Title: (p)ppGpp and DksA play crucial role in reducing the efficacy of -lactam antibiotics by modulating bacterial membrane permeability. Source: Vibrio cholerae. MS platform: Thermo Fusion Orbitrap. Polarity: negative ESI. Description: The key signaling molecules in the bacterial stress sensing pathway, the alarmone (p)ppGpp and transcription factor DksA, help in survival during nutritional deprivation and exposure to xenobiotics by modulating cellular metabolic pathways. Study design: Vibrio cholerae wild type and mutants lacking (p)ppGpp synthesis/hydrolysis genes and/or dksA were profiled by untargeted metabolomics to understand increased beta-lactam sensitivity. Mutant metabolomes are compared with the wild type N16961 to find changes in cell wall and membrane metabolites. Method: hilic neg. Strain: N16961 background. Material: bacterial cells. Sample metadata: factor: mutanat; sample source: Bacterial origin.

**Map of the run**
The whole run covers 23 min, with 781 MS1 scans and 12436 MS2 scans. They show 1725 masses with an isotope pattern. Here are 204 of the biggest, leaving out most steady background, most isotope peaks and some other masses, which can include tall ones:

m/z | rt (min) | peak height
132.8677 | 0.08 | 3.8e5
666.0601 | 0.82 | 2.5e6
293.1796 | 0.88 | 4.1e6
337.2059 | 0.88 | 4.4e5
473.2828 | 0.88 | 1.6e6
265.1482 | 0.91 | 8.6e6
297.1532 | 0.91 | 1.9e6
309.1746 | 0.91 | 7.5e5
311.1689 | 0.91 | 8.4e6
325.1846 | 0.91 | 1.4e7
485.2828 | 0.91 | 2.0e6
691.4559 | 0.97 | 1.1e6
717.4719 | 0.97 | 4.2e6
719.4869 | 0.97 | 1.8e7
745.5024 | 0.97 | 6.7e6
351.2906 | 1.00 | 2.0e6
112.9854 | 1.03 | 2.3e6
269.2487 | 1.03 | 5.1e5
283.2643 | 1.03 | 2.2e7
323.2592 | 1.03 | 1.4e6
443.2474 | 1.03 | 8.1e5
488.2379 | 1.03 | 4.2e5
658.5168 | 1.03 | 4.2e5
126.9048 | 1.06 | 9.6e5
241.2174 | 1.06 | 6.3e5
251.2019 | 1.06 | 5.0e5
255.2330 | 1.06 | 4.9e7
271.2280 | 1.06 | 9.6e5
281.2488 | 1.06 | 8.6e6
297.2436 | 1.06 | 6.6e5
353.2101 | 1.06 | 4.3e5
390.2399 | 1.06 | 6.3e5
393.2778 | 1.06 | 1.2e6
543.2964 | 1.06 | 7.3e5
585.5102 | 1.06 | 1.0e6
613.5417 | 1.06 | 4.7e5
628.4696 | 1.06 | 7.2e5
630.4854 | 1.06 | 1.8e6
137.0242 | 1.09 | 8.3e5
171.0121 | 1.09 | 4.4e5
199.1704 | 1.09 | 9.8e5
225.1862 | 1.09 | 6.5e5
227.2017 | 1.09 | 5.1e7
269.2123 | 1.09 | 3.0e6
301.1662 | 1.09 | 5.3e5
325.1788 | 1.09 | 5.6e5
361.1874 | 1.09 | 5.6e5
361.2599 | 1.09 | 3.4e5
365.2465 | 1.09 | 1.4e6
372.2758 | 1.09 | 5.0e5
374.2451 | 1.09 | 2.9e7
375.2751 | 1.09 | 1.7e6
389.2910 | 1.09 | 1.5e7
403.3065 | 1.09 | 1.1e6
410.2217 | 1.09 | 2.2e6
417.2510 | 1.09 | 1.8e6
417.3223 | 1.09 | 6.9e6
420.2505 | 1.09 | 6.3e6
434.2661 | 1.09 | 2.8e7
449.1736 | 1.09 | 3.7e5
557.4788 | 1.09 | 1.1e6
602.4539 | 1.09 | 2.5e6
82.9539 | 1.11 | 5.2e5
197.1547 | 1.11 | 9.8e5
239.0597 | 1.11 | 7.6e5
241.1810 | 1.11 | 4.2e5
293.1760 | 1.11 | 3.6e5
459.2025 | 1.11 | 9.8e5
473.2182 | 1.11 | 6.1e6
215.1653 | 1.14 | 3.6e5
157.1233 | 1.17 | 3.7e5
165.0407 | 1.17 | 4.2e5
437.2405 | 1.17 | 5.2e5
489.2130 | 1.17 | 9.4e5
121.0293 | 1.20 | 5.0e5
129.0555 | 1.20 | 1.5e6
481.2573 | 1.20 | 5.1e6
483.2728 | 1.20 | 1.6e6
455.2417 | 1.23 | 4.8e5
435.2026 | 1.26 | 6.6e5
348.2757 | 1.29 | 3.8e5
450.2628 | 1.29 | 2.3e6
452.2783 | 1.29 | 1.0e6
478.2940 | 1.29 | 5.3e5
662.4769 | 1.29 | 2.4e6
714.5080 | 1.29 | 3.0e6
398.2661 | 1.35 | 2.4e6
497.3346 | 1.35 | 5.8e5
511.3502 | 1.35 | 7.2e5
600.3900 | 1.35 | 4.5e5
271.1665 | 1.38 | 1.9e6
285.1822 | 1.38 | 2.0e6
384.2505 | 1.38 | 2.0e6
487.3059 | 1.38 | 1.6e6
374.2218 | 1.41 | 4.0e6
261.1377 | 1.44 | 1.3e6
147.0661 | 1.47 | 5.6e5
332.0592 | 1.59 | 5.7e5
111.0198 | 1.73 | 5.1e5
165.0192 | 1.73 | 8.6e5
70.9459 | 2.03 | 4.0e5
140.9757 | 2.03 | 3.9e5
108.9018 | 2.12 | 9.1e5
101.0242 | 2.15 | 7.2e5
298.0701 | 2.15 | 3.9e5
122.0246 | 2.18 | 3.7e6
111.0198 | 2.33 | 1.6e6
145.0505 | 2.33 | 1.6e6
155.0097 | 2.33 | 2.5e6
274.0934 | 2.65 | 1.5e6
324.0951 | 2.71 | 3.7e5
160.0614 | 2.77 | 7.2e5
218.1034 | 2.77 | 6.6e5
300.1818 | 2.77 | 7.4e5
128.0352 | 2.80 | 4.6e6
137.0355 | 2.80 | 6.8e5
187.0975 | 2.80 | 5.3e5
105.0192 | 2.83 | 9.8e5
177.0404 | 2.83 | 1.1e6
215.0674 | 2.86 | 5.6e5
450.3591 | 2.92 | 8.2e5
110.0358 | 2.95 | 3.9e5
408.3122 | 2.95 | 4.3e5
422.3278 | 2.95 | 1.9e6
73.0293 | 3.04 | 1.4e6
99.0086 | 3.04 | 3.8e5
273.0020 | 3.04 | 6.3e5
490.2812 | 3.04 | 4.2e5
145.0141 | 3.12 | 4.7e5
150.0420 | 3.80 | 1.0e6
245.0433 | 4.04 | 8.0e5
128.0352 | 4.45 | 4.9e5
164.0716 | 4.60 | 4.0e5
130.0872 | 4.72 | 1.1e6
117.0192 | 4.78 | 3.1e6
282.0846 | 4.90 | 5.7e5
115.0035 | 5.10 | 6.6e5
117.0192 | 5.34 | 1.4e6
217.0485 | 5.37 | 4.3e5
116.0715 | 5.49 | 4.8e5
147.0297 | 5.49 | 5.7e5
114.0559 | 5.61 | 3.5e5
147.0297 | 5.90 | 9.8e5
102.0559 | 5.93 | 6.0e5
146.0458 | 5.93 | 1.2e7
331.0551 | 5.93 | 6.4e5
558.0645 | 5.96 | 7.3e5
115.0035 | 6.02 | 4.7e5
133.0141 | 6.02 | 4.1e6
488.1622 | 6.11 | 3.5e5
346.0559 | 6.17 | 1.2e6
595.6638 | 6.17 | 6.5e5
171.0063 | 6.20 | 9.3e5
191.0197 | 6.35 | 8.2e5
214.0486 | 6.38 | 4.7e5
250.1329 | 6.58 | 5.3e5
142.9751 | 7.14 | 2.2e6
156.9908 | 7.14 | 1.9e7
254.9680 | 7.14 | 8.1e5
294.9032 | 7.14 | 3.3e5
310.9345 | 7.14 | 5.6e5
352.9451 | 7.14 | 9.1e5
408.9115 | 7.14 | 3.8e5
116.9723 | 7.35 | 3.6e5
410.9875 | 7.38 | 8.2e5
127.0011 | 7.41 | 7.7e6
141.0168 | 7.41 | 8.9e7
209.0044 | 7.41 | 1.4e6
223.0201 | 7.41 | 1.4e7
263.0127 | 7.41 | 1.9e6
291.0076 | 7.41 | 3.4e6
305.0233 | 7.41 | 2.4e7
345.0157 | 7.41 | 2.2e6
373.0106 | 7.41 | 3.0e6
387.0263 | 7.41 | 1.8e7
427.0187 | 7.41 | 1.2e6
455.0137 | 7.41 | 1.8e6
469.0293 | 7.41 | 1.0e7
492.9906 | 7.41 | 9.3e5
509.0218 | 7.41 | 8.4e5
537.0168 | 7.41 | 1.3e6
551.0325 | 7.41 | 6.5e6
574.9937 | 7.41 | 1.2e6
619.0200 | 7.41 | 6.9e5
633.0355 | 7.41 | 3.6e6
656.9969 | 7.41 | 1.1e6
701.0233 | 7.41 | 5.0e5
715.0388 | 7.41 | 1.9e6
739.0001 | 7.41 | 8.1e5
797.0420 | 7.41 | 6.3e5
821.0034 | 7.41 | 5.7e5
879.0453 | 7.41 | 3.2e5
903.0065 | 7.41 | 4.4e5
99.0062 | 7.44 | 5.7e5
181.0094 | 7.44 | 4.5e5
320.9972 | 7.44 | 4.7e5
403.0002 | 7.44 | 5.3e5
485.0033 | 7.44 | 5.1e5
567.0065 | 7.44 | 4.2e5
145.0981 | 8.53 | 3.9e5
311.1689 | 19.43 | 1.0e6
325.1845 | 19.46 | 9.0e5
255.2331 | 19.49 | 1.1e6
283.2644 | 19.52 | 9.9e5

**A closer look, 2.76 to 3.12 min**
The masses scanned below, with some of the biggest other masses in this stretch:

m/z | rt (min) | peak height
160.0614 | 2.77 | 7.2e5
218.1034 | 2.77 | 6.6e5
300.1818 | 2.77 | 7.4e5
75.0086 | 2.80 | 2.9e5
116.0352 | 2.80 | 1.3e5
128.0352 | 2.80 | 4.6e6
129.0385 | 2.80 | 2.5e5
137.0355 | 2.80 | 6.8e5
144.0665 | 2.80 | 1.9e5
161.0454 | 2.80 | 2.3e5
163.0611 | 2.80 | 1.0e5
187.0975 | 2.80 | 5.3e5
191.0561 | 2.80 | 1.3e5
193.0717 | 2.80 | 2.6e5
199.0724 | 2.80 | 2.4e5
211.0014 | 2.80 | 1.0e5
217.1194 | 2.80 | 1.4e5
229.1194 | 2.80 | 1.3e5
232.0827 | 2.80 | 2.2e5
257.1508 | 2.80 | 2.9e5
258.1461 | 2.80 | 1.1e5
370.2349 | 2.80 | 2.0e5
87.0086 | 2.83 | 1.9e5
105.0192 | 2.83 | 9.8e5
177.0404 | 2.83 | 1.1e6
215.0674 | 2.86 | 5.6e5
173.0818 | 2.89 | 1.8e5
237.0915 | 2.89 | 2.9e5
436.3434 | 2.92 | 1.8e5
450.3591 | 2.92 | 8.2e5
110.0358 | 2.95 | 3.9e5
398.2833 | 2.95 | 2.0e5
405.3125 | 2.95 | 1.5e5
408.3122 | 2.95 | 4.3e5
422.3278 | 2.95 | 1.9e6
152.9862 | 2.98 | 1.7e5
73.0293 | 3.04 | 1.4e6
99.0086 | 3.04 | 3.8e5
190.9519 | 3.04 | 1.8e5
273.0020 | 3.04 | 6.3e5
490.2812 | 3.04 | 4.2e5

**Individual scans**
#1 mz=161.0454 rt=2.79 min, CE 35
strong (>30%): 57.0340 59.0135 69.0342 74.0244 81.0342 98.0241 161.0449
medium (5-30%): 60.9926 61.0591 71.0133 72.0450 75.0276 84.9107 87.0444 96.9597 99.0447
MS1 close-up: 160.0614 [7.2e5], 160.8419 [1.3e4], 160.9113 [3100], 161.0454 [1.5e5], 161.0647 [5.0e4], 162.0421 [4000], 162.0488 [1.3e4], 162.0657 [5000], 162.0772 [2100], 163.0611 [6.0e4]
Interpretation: Composition C6H9O5-; not identified further.
Assigned peaks: 57.0340 C3H5O- | 59.0135 C2H3O2- | 60.9926 CHO3- | 69.0342 C4H5O- loss of C2H4O4 | 71.0133 C3H3O2- loss of C3H6O3 | 81.0342 C5H5O- loss of CH4O4 | 87.0444 C4H7O2- loss of C2H2O3 | 99.0447 C5H7O2- loss of CH2O3 | 161.0449 precursor

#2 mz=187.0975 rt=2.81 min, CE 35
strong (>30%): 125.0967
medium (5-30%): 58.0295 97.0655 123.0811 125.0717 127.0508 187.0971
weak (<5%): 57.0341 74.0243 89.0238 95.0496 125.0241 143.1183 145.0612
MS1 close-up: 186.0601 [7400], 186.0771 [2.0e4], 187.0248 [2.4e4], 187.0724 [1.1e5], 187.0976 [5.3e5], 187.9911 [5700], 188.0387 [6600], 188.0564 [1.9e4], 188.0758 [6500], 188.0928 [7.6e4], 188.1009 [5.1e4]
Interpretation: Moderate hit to Azelaic acid, O=C(O)CCCCCCCC(=O)O; C9H16O4 as [M-H]-. The formula is firmer than the structure. Shorthand FA 9:1;O2. Belongs to Lipids and lipid-like molecules > Fatty Acyls.
Assigned peaks: 57.0341 C3H5O- | 95.0496 C6H7O- loss of C3H8O3 | 97.0655 C6H9O- loss of C3H6O3 | 123.0811 C8H11O- loss of CH2O2 + H2O | 125.0967 C8H13O- loss of CH2O3 | 187.0971 precursor

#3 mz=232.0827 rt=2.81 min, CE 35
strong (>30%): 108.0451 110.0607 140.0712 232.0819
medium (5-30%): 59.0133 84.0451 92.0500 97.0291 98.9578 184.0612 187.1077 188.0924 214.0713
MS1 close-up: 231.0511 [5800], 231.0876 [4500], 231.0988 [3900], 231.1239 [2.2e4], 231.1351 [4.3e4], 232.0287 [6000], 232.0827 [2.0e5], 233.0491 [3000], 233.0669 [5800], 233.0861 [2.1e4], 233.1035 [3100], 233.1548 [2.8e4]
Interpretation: Ion C9H14NO6-, likely [M-H]- of C9H15NO6; structure open.
Assigned peaks: 59.0133 C2H3O2- | 84.0451 C4H6NO- | 92.0500 C6H6N- | 97.0291 C5H5O2- | 108.0451 C6H6NO- | 110.0607 C6H8NO- | 140.0712 C7H10NO2- loss of C2H4O4 | 184.0612 C8H10NO4- loss of CH4O2 | 188.0924 C8H14NO4- loss of CO2 | 214.0713 C9H12NO5- loss of H2O | 232.0819 precursor

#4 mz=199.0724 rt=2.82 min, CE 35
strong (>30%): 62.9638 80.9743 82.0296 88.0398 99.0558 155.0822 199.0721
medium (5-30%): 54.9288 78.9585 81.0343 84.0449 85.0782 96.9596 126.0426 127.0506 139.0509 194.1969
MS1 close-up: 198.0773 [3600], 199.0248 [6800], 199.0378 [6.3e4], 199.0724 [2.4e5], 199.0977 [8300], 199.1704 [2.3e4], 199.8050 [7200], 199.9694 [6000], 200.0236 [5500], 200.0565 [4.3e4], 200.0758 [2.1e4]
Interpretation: Composition C8H11N2O4-; not identified further. Class: Carboxylic acids and derivatives.
Assigned peaks: 81.0343 C5H5O- | 82.0296 C4H4NO- | 84.0449 C4H6NO- | 88.0398 C3H6NO2- | 99.0558 C4H7N2O- | 127.0506 C5H7N2O2- loss of C3H4O2 | 139.0509 C6H7N2O2- loss of C2H4O2 | 155.0822 C7H11N2O2- loss of CO2 | 199.0721 precursor

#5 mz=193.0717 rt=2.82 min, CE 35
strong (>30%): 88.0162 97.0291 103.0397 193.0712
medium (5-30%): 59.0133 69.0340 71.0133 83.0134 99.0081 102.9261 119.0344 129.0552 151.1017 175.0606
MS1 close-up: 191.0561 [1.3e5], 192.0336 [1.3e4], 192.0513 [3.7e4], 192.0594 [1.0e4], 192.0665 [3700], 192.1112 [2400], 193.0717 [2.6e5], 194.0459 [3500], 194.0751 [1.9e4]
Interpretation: Composition C7H13O6-; not identified further.
Assigned peaks: 59.0133 C2H3O2- | 69.0340 C4H5O- | 71.0133 C3H3O2- | 83.0134 C4H3O2- | 97.0291 C5H5O2- | 99.0081 C4H3O3- | 103.0397 C4H7O3- loss of C3H6O3 | 119.0344 C4H7O4- loss of C3H6O2 | 129.0552 C6H9O3- loss of CH2O2 + H2O | 175.0606 C7H11O5- loss of H2O | 193.0712 precursor

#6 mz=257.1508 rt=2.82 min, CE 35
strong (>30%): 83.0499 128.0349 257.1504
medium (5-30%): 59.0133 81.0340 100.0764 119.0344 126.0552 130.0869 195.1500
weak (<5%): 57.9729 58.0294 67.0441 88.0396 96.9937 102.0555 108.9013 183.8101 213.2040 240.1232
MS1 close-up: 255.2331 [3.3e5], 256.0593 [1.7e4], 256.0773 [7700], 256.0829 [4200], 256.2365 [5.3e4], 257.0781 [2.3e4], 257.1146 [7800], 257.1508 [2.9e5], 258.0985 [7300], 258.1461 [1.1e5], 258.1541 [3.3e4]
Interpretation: Composition C12H21N2O4-; not identified further.
Assigned peaks: 59.0133 C2H3O2- | 81.0340 C5H5O- | 83.0499 C5H7O- | 100.0764 C5H10NO- | 102.0555 C4H8NO2- | 119.0344 C4H7O4- | 126.0552 C6H8NO2- | 128.0349 C5H6NO3- | 130.0869 C6H12NO2- | 195.1500 C11H19N2O- loss of CH2O3 | 240.1232 C12H18NO4- loss of NH3 | 257.1504 precursor

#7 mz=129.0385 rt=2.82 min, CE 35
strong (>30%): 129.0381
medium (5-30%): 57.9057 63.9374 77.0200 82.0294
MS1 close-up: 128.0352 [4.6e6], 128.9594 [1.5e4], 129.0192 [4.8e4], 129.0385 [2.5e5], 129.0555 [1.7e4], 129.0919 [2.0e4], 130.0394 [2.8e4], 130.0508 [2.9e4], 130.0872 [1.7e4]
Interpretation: Composition C5H6NO3-; not identified further. What was isolated is the M+1 isotope of that ion.

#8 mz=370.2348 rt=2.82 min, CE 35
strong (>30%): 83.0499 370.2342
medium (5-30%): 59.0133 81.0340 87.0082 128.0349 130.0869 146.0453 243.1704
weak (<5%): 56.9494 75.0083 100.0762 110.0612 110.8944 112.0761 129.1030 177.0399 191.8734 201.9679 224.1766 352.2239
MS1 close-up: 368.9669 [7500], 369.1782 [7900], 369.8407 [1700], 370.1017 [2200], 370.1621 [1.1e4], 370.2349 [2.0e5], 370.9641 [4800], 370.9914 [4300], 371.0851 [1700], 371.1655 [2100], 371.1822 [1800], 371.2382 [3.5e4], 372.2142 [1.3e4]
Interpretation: Best ion formula, uncertain: C18H32N3O5-.
Assigned peaks: 59.0133 C2H3O2- | 75.0083 C2H3O3- | 81.0340 C5H5O- | 83.0499 C5H7O- | 87.0082 C3H3O3- | 100.0762 C5H10NO- | 110.0612 C6H8NO- | 112.0761 C6H10NO- | 128.0349 C5H6NO3- | 129.1030 C6H13N2O- | 130.0869 C6H12NO2- | 146.0453 C5H8NO4- | 224.1766 C12H22N3O- | 243.1704 C12H23N2O3- | 352.2239 C18H30N3O4- loss of H2O | 370.2342 precursor
Structure candidates for C18H33N3O5 [M-H]-, most likely first: 13% 6-[bis(2-morpholin-4-ylethyl)amino]-6-oxohexanoic acid, O=C(O)CCCCC(=O)N(CCN1CCOCC1)CCN1CCOCC1 | 3% CC(C)CC(NC(=O)C(NC(=O)CN1CCOCC1)C(C)(C)C)C(=O)O | 84% something else

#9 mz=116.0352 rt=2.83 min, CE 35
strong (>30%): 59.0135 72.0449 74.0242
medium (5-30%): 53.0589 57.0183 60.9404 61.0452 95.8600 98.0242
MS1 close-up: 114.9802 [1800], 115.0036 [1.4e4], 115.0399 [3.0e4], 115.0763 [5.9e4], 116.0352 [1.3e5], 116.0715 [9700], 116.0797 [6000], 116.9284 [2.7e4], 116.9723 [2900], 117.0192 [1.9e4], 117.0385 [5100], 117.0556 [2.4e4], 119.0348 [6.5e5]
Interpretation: Ion C4H6NO3-, likely [M-H]- of C4H7NO3; structure open.
Assigned peaks: 59.0135 C2H3O2- loss of C2H3NO | 72.0449 C3H6NO- loss of CO2 | 74.0242 C2H4NO2- loss of C2H2O | 98.0242 C4H4NO2- loss of H2O

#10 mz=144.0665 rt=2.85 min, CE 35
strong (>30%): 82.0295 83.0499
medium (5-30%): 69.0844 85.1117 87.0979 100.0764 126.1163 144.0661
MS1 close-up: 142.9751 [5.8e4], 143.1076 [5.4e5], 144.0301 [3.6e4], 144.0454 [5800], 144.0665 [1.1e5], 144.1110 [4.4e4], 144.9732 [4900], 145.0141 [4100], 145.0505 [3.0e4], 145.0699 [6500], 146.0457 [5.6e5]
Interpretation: Best ion formula, uncertain: C6H10NO3-.
Assigned peaks: 82.0295 C4H4NO- loss of C2H6O2 | 83.0499 C5H7O- loss of CH3NO2 | 100.0764 C5H10NO- loss of CO2 | 144.0661 precursor
Structure candidates for C6H11NO3 [M-H]-, most likely first: 9% adipamic acid, NC(=O)CCCCC(=O)O | 5% 4-amino-5-oxohexanoic acid, CC(=O)C(N)CCC(=O)O | 86% something else

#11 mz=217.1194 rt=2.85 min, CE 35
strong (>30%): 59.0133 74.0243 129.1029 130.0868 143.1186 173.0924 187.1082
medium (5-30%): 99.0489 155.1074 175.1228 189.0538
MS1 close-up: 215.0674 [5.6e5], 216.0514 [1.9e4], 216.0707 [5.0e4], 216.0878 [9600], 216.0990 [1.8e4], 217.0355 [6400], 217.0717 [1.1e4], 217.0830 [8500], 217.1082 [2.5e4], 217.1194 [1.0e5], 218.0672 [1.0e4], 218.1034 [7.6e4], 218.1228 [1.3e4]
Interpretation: Ion C9H17N2O4-, likely [M-H]- of C9H18N2O4; structure open. Class: Carboxylic acids and derivatives.
Assigned peaks: 59.0133 C2H3O2- | 74.0243 C2H4NO2- | 129.1029 C6H13N2O- loss of C3H4O3 | 130.0868 C6H12NO2- loss of C3H5NO2 | 143.1186 C7H15N2O- loss of C2H2O3 | 173.0924 C7H13N2O3- loss of C2H4O | 187.1082 C8H15N2O3- loss of CH2O
Structure candidates for C9H18N2O4 [M-H]-, most likely first: 23% Serylleucine, CC(C)CC(NC(=O)C(N)CO)C(=O)O | 6% Ser-Ile, CCC(C)C(NC(=O)C(N)CO)C(=O)O | 71% something else

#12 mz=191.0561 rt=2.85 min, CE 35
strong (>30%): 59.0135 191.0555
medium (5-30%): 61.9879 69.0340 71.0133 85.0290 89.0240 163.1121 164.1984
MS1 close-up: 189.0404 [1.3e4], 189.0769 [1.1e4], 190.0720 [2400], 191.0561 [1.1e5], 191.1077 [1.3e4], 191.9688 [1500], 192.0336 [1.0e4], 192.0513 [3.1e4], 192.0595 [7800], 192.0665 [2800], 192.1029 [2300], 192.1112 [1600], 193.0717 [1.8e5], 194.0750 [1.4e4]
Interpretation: Composition C7H11O6-; not identified further.
Assigned peaks: 59.0135 C2H3O2- | 69.0340 C4H5O- | 71.0133 C3H3O2- | 85.0290 C4H5O2- | 89.0240 C3H5O3- | 191.0555 precursor

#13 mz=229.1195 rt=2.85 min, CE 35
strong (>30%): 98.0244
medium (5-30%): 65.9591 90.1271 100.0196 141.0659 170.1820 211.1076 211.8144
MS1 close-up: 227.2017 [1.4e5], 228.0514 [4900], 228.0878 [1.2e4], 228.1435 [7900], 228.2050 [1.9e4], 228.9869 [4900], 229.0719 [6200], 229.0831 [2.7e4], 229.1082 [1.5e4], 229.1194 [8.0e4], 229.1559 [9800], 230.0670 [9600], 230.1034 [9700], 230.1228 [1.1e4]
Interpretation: Ion C10H17N2O4-, likely [M-H]- of C10H18N2O4; structure open.
Assigned peaks: 98.0244 C4H4NO2- | 141.0659 C6H9N2O2- loss of C4H8O2 | 211.1076 C10H15N2O3- loss of H2O
Structure candidates for C10H18N2O4 [M-H]-, most likely first: 7% CC(=O)NCCCCNC(=O)CCC(=O)O (in silico) | 6% 4-[2-(2-methylpropanoylamino)ethylamino]-4-oxobutanoic acid, CC(C)C(=O)NCCNC(=O)CCC(=O)O | 5% 4-[2-(butanoylamino)ethylamino]-4-oxobutanoic acid, CCCC(=O)NCCNC(=O)CCC(=O)O | 82% something else

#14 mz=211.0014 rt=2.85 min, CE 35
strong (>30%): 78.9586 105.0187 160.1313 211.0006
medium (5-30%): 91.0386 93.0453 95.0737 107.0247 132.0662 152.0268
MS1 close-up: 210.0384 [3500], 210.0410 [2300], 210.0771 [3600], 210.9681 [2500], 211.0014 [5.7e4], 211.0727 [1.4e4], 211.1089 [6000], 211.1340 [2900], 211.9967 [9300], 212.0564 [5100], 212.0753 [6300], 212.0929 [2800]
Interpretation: Composition C5H8O7P-; not identified further. A better scan would help confirm this.

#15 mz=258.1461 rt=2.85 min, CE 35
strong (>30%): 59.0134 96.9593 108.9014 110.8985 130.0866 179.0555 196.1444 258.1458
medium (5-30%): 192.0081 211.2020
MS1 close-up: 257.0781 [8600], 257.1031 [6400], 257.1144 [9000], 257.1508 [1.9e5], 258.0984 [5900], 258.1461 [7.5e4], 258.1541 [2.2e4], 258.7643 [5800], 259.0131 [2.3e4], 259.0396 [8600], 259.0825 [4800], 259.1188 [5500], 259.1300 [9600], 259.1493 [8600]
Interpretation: Composition C11H20N3O4-; not identified further. A better scan would help confirm this. Much of the strong signal is not assigned to this ion.

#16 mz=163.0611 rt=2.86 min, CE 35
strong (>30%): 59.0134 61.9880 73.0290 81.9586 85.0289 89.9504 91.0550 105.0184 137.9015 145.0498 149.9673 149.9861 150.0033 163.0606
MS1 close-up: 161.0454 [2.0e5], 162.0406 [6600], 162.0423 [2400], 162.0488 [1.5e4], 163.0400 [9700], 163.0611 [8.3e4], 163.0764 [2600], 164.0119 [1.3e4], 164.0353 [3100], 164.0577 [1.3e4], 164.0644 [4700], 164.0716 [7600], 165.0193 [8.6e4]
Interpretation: Composition C6H11O5-; not identified further. Much of the strong signal is not assigned to this ion.

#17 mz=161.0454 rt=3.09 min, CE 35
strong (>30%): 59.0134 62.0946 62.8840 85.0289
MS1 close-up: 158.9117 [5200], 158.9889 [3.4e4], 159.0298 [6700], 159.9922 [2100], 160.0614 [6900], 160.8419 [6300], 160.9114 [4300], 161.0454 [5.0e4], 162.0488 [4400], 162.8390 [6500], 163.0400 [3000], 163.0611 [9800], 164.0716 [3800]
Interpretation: Composition C6H9O5-; not identified further.
Assigned peaks: 59.0134 C2H3O2- | 85.0289 C4H5O2- loss of C2H4O3

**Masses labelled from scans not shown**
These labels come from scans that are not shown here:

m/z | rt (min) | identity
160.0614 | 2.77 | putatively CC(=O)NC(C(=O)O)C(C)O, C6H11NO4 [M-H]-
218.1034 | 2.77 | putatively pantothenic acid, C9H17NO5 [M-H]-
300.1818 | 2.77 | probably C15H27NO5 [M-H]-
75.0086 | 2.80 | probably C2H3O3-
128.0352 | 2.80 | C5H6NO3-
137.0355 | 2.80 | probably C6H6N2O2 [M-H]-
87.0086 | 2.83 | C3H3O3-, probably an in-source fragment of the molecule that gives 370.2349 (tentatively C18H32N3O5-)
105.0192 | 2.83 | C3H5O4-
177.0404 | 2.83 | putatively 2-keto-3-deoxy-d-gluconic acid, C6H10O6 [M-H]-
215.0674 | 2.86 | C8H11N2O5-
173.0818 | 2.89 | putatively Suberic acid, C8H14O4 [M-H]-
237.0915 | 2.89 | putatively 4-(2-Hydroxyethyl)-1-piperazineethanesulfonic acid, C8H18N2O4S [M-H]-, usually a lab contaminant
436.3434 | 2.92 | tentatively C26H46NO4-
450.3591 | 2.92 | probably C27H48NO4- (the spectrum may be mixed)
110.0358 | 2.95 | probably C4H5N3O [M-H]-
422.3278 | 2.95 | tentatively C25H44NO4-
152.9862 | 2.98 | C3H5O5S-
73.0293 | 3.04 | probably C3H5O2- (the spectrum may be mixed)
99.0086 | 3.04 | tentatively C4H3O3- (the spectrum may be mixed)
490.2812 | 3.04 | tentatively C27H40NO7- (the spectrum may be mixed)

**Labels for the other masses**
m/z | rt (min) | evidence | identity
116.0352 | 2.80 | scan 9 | probably C4H7NO3 [M-H]-
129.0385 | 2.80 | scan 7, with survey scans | probably an isotope peak of 128.0352
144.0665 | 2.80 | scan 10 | tentatively C6H10NO3-
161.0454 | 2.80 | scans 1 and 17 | C6H9O5-
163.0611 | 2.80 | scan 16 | probably C6H11O5- (the spectrum may be mixed)
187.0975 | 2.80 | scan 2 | tentatively Azelaic acid or an isomer, C9H16O4 [M-H]-
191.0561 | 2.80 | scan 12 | C7H11O6-
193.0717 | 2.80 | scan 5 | C7H13O6-
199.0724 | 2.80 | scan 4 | C8H11N2O4-
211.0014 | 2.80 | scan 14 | probably C5H8O7P-
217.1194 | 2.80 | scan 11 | probably C9H18N2O4 [M-H]-
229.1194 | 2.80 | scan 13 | probably C10H18N2O4 [M-H]-
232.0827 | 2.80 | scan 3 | probably C9H15NO6 [M-H]-
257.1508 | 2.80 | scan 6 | C12H21N2O4-
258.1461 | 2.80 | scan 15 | probably C11H20N3O4- (the spectrum may be mixed)
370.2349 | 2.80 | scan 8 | tentatively C18H32N3O5-
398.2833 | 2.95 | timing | probably [M+Cl]- of the molecule that gives 422.3278 (tentatively C23H41NO2)
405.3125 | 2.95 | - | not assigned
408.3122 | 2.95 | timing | probably [M+HCOO]- of the molecule that gives 422.3278 (tentatively C23H41NO2)
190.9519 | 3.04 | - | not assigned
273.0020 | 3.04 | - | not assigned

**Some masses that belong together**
- At 2.95 min, 3 masses probably come from one molecule, C23H41NO2: 422.3278 [M+CH3COO]-, 408.3122 [M+HCOO]- and 398.2833 [M+Cl]-.